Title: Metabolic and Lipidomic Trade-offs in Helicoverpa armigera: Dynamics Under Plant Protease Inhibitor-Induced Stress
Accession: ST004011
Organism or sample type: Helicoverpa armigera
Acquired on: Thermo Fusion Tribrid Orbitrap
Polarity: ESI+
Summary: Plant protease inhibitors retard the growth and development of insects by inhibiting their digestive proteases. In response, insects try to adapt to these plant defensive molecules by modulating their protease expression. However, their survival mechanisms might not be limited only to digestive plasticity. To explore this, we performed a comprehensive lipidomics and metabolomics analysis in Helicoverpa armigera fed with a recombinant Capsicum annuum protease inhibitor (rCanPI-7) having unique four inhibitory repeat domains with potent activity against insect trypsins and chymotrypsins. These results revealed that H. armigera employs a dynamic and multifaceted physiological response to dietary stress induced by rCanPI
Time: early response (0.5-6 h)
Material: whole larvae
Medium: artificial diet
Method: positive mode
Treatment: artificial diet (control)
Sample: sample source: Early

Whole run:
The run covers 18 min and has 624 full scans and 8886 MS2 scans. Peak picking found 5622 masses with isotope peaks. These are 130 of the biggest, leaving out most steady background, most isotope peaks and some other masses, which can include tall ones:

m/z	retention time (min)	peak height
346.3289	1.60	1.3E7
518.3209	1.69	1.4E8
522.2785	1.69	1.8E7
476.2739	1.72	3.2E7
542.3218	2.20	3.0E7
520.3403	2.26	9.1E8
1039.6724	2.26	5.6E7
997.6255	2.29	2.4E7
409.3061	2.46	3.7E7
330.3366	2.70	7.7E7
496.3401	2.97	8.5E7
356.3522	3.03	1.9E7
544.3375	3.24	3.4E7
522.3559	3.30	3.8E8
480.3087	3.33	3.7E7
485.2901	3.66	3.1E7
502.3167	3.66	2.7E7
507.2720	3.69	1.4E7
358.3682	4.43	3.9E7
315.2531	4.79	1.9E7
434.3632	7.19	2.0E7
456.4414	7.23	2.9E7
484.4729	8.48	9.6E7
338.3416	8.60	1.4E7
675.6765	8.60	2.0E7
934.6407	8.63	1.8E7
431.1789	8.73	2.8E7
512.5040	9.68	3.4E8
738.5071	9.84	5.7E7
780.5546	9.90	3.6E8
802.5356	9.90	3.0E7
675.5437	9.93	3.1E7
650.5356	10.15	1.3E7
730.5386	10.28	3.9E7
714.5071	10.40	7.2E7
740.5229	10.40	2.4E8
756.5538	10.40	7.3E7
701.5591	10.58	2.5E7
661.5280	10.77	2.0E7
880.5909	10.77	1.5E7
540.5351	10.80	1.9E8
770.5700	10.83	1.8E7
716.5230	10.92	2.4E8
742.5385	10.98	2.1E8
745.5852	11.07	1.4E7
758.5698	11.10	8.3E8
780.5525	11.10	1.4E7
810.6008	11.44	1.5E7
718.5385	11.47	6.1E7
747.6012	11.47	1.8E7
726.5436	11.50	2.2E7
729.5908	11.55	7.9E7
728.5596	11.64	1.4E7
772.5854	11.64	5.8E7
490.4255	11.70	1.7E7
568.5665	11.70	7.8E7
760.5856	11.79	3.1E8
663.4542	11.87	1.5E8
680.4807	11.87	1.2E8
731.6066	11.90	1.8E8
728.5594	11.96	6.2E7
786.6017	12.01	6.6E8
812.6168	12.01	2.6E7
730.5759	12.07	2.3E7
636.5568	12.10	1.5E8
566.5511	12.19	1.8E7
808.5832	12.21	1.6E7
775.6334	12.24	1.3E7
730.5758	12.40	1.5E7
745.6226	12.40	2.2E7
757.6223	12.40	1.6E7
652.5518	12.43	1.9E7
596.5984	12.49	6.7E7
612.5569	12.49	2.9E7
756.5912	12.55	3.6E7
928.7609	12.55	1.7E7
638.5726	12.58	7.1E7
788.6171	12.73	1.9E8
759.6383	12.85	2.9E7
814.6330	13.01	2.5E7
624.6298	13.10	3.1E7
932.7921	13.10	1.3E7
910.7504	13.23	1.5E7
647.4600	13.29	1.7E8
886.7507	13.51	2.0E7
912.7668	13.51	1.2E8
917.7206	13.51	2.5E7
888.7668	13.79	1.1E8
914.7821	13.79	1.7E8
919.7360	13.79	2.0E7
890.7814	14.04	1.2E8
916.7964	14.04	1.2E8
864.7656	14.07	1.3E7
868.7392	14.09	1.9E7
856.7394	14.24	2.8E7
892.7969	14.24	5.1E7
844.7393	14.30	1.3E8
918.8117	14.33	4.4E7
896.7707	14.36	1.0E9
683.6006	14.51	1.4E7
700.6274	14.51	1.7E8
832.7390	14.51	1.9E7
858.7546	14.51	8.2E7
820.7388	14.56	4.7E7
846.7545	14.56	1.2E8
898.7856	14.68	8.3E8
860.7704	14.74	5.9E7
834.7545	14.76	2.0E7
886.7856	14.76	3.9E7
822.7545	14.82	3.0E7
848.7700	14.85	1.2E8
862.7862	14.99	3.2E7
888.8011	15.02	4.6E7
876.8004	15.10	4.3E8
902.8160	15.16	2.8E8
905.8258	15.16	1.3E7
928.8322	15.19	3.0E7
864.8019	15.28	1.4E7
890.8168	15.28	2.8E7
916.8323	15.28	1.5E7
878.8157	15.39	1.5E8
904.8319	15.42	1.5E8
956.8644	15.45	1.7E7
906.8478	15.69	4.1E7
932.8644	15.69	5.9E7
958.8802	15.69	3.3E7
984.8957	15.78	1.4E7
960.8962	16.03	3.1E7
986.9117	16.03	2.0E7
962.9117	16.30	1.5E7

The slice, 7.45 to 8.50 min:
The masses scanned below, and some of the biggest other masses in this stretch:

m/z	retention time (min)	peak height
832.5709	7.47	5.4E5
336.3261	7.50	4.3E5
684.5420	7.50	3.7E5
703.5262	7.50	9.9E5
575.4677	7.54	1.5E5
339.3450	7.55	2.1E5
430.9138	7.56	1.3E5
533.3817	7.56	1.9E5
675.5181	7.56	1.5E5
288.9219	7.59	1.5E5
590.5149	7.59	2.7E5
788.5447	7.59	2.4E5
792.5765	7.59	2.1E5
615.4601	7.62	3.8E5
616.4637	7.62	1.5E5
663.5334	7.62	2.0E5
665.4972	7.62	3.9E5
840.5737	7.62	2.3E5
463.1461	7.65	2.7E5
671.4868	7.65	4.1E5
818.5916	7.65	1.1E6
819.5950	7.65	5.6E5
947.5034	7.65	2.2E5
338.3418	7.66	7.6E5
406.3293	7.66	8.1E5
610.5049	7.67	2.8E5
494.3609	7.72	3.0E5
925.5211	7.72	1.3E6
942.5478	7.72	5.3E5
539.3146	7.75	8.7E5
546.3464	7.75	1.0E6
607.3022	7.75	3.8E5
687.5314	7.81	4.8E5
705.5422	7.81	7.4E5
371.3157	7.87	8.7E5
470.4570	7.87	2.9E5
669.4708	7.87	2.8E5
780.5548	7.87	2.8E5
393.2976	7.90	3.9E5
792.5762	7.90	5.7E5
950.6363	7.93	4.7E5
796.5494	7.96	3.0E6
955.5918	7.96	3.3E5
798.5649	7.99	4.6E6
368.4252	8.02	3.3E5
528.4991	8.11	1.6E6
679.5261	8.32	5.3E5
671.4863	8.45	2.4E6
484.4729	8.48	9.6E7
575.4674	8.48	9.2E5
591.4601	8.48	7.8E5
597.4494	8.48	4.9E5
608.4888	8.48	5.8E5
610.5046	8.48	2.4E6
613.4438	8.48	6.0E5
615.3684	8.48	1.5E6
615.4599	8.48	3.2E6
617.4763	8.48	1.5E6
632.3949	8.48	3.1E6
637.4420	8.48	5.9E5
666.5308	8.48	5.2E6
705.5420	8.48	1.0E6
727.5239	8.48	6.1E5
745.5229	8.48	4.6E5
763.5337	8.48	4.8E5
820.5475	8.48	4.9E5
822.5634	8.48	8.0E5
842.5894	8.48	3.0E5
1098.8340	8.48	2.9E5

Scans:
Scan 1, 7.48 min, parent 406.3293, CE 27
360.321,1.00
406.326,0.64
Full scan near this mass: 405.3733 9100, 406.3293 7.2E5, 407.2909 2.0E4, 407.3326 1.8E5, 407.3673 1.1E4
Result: The ion is C23H45NNaO3+. This scan alone may not settle the call.
Peak formulas, by exact mass: 360.321: C22H43NNaO+ loss of CH2O2; 406.326: precursor
Ranked candidates for C23H45NO3 [M+Na]+: Serinolamide A, CCCCCCCCCCCCCC=CCCC(=O)N(C)C(CO)COC: 9%; 11-(dodecanoylamino)undecanoic acid, CCCCCCCCCCCC(=O)NCCCCCCCCCCC(=O)O: 3%; none of these: 88%

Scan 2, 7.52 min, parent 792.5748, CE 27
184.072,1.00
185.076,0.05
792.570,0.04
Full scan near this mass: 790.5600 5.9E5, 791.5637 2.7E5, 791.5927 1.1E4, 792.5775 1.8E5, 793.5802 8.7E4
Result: A weak lead: PC 34:1;O2, C42H82NO10P, [M+H]+. This spectrum alone may not be enough to confirm it.
Peak formulas, by exact mass: 184.072: C5H15NO4P+; 792.570: precursor

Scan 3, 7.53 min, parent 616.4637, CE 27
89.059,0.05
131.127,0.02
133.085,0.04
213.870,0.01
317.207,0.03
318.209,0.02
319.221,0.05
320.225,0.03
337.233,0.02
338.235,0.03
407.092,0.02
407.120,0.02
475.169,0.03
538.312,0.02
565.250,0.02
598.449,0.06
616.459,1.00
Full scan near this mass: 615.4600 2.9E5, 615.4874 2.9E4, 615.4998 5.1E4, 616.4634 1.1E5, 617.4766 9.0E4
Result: Neutral losses: H2O to 598.449. Fragments with one fitting formula: 133.085 C6H13O3+, 89.059 C4H9O2+.

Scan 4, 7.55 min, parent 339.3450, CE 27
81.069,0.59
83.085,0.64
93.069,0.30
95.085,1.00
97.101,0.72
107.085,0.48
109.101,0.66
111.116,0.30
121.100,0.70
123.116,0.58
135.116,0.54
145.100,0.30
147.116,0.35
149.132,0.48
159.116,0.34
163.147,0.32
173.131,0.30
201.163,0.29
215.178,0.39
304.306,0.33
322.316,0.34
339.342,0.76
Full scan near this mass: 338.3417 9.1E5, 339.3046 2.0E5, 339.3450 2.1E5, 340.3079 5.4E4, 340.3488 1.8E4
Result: A weak lead: FA 22:1 amide, C22H43NO, [M+H]+. What was isolated is the M+1 isotope of that ion. The spectrum may be mixed.

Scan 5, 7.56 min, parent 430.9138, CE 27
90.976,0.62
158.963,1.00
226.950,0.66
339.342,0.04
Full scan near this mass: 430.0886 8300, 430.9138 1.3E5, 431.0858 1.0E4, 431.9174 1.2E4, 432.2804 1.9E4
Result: Reads as salt cluster ion.

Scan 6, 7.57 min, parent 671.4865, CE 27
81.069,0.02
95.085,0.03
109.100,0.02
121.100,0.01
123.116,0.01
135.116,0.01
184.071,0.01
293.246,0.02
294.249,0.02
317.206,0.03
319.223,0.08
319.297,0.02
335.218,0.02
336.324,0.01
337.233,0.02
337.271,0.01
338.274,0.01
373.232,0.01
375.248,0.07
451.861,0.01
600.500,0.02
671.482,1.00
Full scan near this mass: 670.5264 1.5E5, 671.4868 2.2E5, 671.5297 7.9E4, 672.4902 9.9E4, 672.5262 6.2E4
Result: Tentative composition C39H68NaO7+.
Peak formulas, by exact mass: 81.069: C6H9+; 95.085: C7H11+; 109.100: C8H13+; 121.100: C9H13+; 123.116: C9H15+; 135.116: C10H15+; 293.246: C19H33O2+; 317.206: C18H30NaO3+; 319.223: C18H32NaO3+; 319.297: C22H39O+; 335.218: C18H32NaO4+; 337.233: C18H34NaO4+; 337.271: C21H37O3+; 373.232: C21H34NaO4+; 375.248: C21H36NaO4+; 671.482: precursor

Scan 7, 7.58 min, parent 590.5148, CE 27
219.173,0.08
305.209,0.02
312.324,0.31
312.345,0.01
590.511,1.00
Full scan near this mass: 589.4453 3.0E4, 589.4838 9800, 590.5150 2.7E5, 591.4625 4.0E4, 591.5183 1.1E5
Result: Tentative formulas, best first: C37H68NO4+, score 0.82. Under C37H68NO4+: assigned ions: 312.324 C20H42NO+, 305.209 C19H29O3+, 219.173 C15H23O+.

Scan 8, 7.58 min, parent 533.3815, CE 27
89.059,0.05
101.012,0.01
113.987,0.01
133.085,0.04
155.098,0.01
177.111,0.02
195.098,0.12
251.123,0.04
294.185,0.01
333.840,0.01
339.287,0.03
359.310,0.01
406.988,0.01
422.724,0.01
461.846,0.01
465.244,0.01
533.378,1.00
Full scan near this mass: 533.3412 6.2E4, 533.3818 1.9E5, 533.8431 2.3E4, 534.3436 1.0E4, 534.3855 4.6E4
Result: Tentative composition C30H54NaO6+.
Peak formulas, by exact mass: 195.098: C9H16NaO3+; 251.123: C12H20NaO4+; 339.287: C21H39O3+; 533.378: precursor

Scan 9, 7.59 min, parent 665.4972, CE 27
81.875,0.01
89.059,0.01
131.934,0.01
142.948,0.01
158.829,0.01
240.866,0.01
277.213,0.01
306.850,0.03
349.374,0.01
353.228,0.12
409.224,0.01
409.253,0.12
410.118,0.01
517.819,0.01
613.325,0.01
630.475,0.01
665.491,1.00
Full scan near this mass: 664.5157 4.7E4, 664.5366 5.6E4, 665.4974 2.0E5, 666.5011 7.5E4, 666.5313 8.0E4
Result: Tentative composition C37H70NaO8+.
Peak formulas, by exact mass: 353.228: C18H34NaO5+; 409.253: C21H38NaO6+; 665.491: precursor

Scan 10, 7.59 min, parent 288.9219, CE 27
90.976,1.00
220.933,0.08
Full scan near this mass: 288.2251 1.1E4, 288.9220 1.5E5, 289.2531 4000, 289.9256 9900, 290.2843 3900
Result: Reads as inorganic or metal-containing ion.

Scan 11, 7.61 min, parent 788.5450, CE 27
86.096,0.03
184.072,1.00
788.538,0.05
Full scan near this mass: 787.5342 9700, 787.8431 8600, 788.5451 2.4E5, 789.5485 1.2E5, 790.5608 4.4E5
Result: Likely the lipid PS 36:2 (C42H78NO10P, [M+H]+).
Peak formulas, by exact mass: 184.072: C5H15NO4P+; 788.538: precursor

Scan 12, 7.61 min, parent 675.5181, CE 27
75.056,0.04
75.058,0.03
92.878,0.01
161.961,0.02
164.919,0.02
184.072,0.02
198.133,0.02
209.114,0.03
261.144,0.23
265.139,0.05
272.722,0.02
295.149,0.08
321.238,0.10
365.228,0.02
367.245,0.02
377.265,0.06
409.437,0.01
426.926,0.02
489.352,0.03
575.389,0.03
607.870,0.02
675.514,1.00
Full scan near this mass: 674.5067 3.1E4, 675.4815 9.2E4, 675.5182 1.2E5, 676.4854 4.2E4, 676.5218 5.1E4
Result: Tentative composition C39H72NaO7+.
Peak formulas, by exact mass: 209.114: C10H18NaO3+; 261.144: C14H22NaO3+; 265.139: C13H22NaO4+; 295.149: C14H24NaO5+; 321.238: C18H34NaO3+; 365.228: C19H34NaO5+; 367.245: C21H35O5+; 377.265: C21H38NaO4+; 409.437: C28H57O+; 489.352: C28H50NaO5+; 575.389: C32H56NaO7+; 675.514: precursor

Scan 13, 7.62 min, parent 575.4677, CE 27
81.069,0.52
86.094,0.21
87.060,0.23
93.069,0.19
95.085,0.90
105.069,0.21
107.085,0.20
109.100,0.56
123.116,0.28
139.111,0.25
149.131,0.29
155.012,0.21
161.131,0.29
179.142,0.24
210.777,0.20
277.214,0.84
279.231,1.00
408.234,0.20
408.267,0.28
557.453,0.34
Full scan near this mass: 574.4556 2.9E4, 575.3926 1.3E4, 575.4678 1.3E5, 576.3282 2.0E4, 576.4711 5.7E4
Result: Tentative composition C36H63O5+.
Peak formulas, by exact mass: 81.069: C6H9+; 93.069: C7H9+; 95.085: C7H11+; 105.069: C8H9+; 107.085: C8H11+; 109.100: C8H13+; 123.116: C9H15+; 139.111: C9H15O+; 149.131: C11H17+; 161.131: C12H17+; 179.142: C12H19O+; 277.214: C18H29O2+; 279.231: C18H31O2+; 557.453: C36H61O4+ loss of H2O

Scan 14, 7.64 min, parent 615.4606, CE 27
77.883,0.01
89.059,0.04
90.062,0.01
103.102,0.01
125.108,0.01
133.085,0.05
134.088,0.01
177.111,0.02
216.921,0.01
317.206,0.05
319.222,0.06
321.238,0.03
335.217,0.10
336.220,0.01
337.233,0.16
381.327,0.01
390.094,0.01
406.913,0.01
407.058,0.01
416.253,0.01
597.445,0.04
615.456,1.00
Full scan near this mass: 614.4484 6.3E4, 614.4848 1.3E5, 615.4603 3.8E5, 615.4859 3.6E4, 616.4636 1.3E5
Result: Tentative composition C36H64NaO6+.
Peak formulas, by exact mass: 317.206: C18H30NaO3+; 319.222: C18H32NaO3+; 321.238: C18H34NaO3+; 335.217: C18H32NaO4+; 337.233: C18H34NaO4+; 597.445: C36H62NaO5+ loss of H2O; 615.456: precursor

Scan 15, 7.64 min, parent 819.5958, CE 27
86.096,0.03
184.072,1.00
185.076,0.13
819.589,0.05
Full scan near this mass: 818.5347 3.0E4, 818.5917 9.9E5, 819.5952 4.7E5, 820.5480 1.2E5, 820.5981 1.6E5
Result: Likely the lipid PC 36:2;O2 (C44H84NO10P, [M+H]+). What was isolated is the M+1 isotope of that ion.

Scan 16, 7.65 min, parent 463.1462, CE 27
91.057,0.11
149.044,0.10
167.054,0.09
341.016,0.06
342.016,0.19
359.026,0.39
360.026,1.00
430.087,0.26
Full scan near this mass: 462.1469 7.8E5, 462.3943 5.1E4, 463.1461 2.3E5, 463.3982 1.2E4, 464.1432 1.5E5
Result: Reads as siloxane background ion.

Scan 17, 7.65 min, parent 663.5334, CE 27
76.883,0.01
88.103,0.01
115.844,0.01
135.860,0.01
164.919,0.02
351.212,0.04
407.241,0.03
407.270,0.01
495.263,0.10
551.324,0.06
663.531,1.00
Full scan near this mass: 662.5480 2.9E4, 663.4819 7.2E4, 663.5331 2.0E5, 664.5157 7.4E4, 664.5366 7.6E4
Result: Tentative composition C42H72NaO4+. This ion alone may not settle the call.

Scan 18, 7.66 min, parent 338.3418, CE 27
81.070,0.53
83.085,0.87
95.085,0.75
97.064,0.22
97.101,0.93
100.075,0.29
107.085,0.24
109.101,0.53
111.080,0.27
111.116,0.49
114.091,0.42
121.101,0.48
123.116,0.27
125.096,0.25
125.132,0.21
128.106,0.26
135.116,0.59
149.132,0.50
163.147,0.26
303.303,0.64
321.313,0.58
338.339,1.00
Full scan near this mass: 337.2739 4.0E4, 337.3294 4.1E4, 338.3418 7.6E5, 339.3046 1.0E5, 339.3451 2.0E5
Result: The ion is C22H44NO+.
Peak formulas, by exact mass: 81.070: C6H9+; 83.085: C6H11+; 95.085: C7H11+; 97.064: C6H9O+; 97.101: C7H13+; 100.075: C5H10NO+; 107.085: C8H11+; 109.101: C8H13+; 111.080: C7H11O+; 111.116: C8H15+; 114.091: C6H12NO+; 121.101: C9H13+; 123.116: C9H15+; 125.096: C8H13O+; 125.132: C9H17+; 128.106: C7H14NO+; 135.116: C10H15+; 149.132: C11H17+; 163.147: C12H19+; 303.303: C22H39+ loss of H2O + NH3; 321.313: C22H41O+ loss of NH3; 338.339: precursor

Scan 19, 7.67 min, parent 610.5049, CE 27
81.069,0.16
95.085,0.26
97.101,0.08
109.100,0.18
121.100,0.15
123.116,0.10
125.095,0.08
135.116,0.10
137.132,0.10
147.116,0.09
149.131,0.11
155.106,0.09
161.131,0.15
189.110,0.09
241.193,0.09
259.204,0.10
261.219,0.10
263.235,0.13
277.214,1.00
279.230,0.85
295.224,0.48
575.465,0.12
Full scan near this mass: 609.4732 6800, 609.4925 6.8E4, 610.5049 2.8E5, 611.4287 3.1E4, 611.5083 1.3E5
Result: Ion C36H68NO6+, likely [M+NH4]+ of C36H64O6; structure open.
Peak formulas, by exact mass: 81.069: C6H9+; 95.085: C7H11+; 97.101: C7H13+; 109.100: C8H13+; 121.100: C9H13+; 123.116: C9H15+; 125.095: C8H13O+; 135.116: C10H15+; 137.132: C10H17+; 147.116: C11H15+; 149.131: C11H17+; 155.106: C9H15O2+; 161.131: C12H17+; 189.110: C9H17O4+; 241.193: C18H25+; 259.204: C18H27O+; 261.219: C18H29O+; 263.235: C18H31O+; 277.214: C18H29O2+; 279.230: C18H31O2+; 295.224: C18H31O3+; 575.465: C36H63O5+ loss of H2O + NH3

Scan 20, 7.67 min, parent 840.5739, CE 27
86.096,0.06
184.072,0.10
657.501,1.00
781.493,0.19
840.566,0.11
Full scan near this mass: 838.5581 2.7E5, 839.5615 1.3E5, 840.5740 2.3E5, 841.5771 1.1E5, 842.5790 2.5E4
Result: Likely the lipid PC 36:2;O2 (C44H84NO10P, [M+Na]+). This ion alone may not settle the call.
Peak formulas, by exact mass: 86.096: C5H12N+; 781.493: C41H75NaO10P+ loss of C3H9N; 840.566: precursor

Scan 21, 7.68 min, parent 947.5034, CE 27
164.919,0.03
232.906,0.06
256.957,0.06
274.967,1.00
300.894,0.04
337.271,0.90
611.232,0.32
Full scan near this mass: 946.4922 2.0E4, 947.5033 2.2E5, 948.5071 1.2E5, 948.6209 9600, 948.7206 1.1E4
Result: Tentatively CCCCCC=CCC=CCCCCCCCC(=O)OCC(O)COP(=O)(O)OCC(O)COP(=O)(O)OCC(O)COC(=O)CCCCCCCC=CCC=CCCCCC or a related isomer (C45H82O15P2, [M+Na]+).
Peak formulas, by exact mass: 256.957: C3H8NaO8P2+; 274.967: C3H10NaO9P2+; 337.271: C21H37O3+; 611.232: C24H46NaO12P2+

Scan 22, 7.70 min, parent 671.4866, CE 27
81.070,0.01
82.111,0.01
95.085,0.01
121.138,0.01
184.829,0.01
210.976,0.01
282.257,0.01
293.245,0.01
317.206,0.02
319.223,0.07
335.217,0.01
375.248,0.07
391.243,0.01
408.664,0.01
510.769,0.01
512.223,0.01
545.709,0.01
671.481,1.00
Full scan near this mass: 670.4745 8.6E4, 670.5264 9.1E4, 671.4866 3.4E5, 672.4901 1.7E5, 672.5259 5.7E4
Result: Tentative formulas, best first: C39H68NaO7+, score 0.56. Top candidate: [M+Na]+ of C39H68O7. Under C39H68NaO7+: assigned product ions: 391.243 C21H36NaO5+, 375.248 C21H36NaO4+, 335.217 C18H32NaO4+, 319.223 C18H32NaO3+, 317.206 C18H30NaO3+, 293.245 C19H33O2+, 95.085 C7H11+, 81.070 C6H9+.

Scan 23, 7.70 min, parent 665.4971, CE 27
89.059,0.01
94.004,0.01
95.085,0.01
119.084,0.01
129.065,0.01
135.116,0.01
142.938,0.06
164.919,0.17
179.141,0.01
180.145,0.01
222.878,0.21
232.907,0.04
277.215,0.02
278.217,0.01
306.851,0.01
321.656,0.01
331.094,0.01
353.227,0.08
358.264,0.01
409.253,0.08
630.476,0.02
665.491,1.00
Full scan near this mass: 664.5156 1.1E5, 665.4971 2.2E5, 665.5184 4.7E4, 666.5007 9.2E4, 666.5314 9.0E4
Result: The ion is C37H70NaO8+. This ion alone may not settle the call.

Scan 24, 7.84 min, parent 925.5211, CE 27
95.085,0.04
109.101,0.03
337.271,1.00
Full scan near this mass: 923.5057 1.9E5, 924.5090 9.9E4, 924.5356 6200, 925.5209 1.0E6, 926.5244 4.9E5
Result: Appears at about the same time as scan 21, and the two masses fit one molecule, C45H82O15P2, as [M+Na]+ there and [M+H]+ here. [M+H]+ of C45H82O15P2; probably DLCL 36:4, CCCCCC=CC=CCCCCCCCCC(=O)OCC(O)COP(=O)(O)OCC(O)COP(=O)(O)OCC(O)COC(=O)CCCCCCCCC=CC=CCCCCC or a near isomer. Likely class: Glycerophospholipids.
Peak formulas, by exact mass: 95.085: C7H11+; 337.271: C21H37O3+
Ranked candidates for C45H82O15P2 [M+H]+: DLCL 36:4, CCCCCC=CC=CCCCCCCCCC(=O)OCC(O)COP(=O)(O)OCC(O)COP(=O)(O)OCC(O)COC(=O)CCCCCCCCC=CC=CCCCCC: 40%; none of these: 60%

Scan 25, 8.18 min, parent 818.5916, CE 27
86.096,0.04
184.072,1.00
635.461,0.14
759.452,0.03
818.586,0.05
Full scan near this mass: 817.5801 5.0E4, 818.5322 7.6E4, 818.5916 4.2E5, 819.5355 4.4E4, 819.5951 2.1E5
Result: This mass peaks at the same time as that of scan 20, and together they fit one molecule, C44H84NO10P, as [M+Na]+ there and [M+H]+ here. Likely the lipid PC 36:2;O2 (C44H84NO10P, [M+H]+).
Peak formulas, by exact mass: 184.072: C5H15NO4P+; 635.461: C34H68O8P+; 818.586: precursor

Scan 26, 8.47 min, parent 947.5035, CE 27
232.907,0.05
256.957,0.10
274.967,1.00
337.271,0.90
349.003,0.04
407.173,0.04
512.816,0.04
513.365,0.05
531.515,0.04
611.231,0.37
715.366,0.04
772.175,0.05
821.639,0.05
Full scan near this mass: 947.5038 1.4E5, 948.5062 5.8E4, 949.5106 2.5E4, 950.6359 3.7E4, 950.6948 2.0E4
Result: This mass peaks at the same time as that of scan 24, and together they fit one molecule, C45H82O15P2, as [M+H]+ there and [M+Na]+ here. Going by this scan only: Tentatively CCCCCC=CCC=CCCCCCCCC(=O)OCC(O)COP(=O)(O)OCC(O)COP(=O)(O)OCC(O)COC(=O)CCCCCCCC=CCC=CCCCCC or a related isomer (C45H82O15P2, [M+Na]+).
Peak formulas, by exact mass: 256.957: C3H8NaO8P2+; 274.967: C3H10NaO9P2+; 337.271: C21H37O3+; 513.365: C27H55NaO5P+; 611.231: C24H46NaO12P2+

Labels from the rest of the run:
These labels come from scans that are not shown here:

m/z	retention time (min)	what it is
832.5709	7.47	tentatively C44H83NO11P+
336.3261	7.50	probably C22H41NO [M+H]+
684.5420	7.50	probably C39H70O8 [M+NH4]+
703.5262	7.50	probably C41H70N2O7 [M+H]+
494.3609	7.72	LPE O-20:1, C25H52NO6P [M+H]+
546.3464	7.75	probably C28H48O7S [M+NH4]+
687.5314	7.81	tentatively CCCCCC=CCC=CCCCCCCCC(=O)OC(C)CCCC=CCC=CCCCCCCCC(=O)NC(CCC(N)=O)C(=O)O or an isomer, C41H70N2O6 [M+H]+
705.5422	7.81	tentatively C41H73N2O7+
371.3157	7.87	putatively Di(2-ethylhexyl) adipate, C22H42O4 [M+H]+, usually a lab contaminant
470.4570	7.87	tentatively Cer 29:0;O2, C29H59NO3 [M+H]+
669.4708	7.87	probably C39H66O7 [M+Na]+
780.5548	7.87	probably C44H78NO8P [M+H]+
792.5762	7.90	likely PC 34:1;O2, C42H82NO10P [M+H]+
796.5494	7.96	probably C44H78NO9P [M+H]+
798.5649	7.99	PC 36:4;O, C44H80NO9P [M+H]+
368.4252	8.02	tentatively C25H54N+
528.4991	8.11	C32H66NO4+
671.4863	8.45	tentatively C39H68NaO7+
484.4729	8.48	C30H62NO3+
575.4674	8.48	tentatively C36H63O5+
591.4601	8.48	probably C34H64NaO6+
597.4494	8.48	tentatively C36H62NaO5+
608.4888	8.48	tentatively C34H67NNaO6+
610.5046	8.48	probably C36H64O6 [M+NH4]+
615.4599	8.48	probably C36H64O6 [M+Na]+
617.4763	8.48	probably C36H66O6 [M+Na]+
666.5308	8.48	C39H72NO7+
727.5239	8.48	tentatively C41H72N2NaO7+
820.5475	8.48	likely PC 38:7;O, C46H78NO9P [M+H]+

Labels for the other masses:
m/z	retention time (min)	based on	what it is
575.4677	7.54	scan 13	tentatively C36H63O5+
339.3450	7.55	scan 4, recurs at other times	perhaps an isotope peak of C22H44NO+ (perhaps background, or a peak's tail)
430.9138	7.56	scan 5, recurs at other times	probably a salt cluster ion (perhaps background, or a peak's tail)
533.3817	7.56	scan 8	tentatively C30H54NaO6+
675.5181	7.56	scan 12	tentatively C39H72NaO7+
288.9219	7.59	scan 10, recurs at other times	probably an inorganic or metal-containing ion (perhaps background, or a peak's tail)
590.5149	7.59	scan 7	not assigned
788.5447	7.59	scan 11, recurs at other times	likely PS 36:2, C42H78NO10P [M+H]+ (perhaps background, or a peak's tail)
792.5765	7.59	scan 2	tentatively PC 34:1;O2, C42H82NO10P [M+H]+
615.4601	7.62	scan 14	tentatively C36H64NaO6+
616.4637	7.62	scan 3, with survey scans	probably an isotope peak of 615.4601
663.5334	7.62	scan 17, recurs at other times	tentatively C42H72NaO4+ (perhaps background, or a peak's tail)
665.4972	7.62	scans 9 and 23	tentatively C37H70NaO8+
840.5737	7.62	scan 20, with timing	probably [M+Na]+ of the molecule that gives 818.5916 (likely PC 36:2;O2)
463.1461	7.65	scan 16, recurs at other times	probably a siloxane background ion (perhaps background, or a peak's tail)
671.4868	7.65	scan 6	tentatively C39H68NaO7+
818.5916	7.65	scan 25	likely PC 36:2;O2, C44H84NO10P [M+H]+
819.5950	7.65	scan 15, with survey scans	probably an isotope peak of 818.5916
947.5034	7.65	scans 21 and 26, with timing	tentatively CCCCCC=CCC=CCCCCCCCC(=O)OCC(O)COP(=O)(O)OCC(O)COP(=O)(O)OCC(O)COC(=O)CCCCCCCC=CCC=CCCCCC or an isomer, C45H82O15P2 [M+Na]+, though it may just be [M+Na]+ of the molecule that gives 925.5211 (likely DLCL 36:4 or an isomer)
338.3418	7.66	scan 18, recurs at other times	C22H44NO+ (perhaps background, or a peak's tail)
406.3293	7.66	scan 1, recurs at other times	probably C23H45NNaO3+ (perhaps background, or a peak's tail)
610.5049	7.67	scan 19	probably C36H64O6 [M+NH4]+
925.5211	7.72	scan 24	likely DLCL 36:4 or an isomer, C45H82O15P2 [M+H]+
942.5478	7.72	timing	probably [M+NH4]+ of the molecule that gives 925.5211 (likely DLCL 36:4 or an isomer)
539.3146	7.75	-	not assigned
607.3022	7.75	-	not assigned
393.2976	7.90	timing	probably [M+Na]+ of the molecule that gives 371.3157 (putatively Di(2-ethylhexyl) adipate), usually a lab contaminant
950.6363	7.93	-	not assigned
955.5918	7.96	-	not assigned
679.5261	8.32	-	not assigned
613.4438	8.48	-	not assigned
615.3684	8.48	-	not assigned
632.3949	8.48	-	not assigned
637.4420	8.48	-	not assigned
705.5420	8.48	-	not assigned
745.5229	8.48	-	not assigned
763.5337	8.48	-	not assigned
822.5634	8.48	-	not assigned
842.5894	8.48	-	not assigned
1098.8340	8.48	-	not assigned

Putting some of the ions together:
- At 7.65 min, 2 masses probably come from one molecule, likely PC 36:2;O2 (C44H84NO10P): 818.5916 [M+H]+ and 840.5737 [M+Na]+.
- At 7.72 min, 2 masses probably come from one molecule, likely DLCL 36:4 or an isomer (C45H82O15P2): 925.5211 [M+H]+ and 942.5478 [M+NH4]+.
- At 7.87 min, 2 masses probably come from one molecule, putatively Di(2-ethylhexyl) adipate (C22H42O4), usually a lab contaminant: 371.3157 [M+H]+ and 393.2976 [M+Na]+.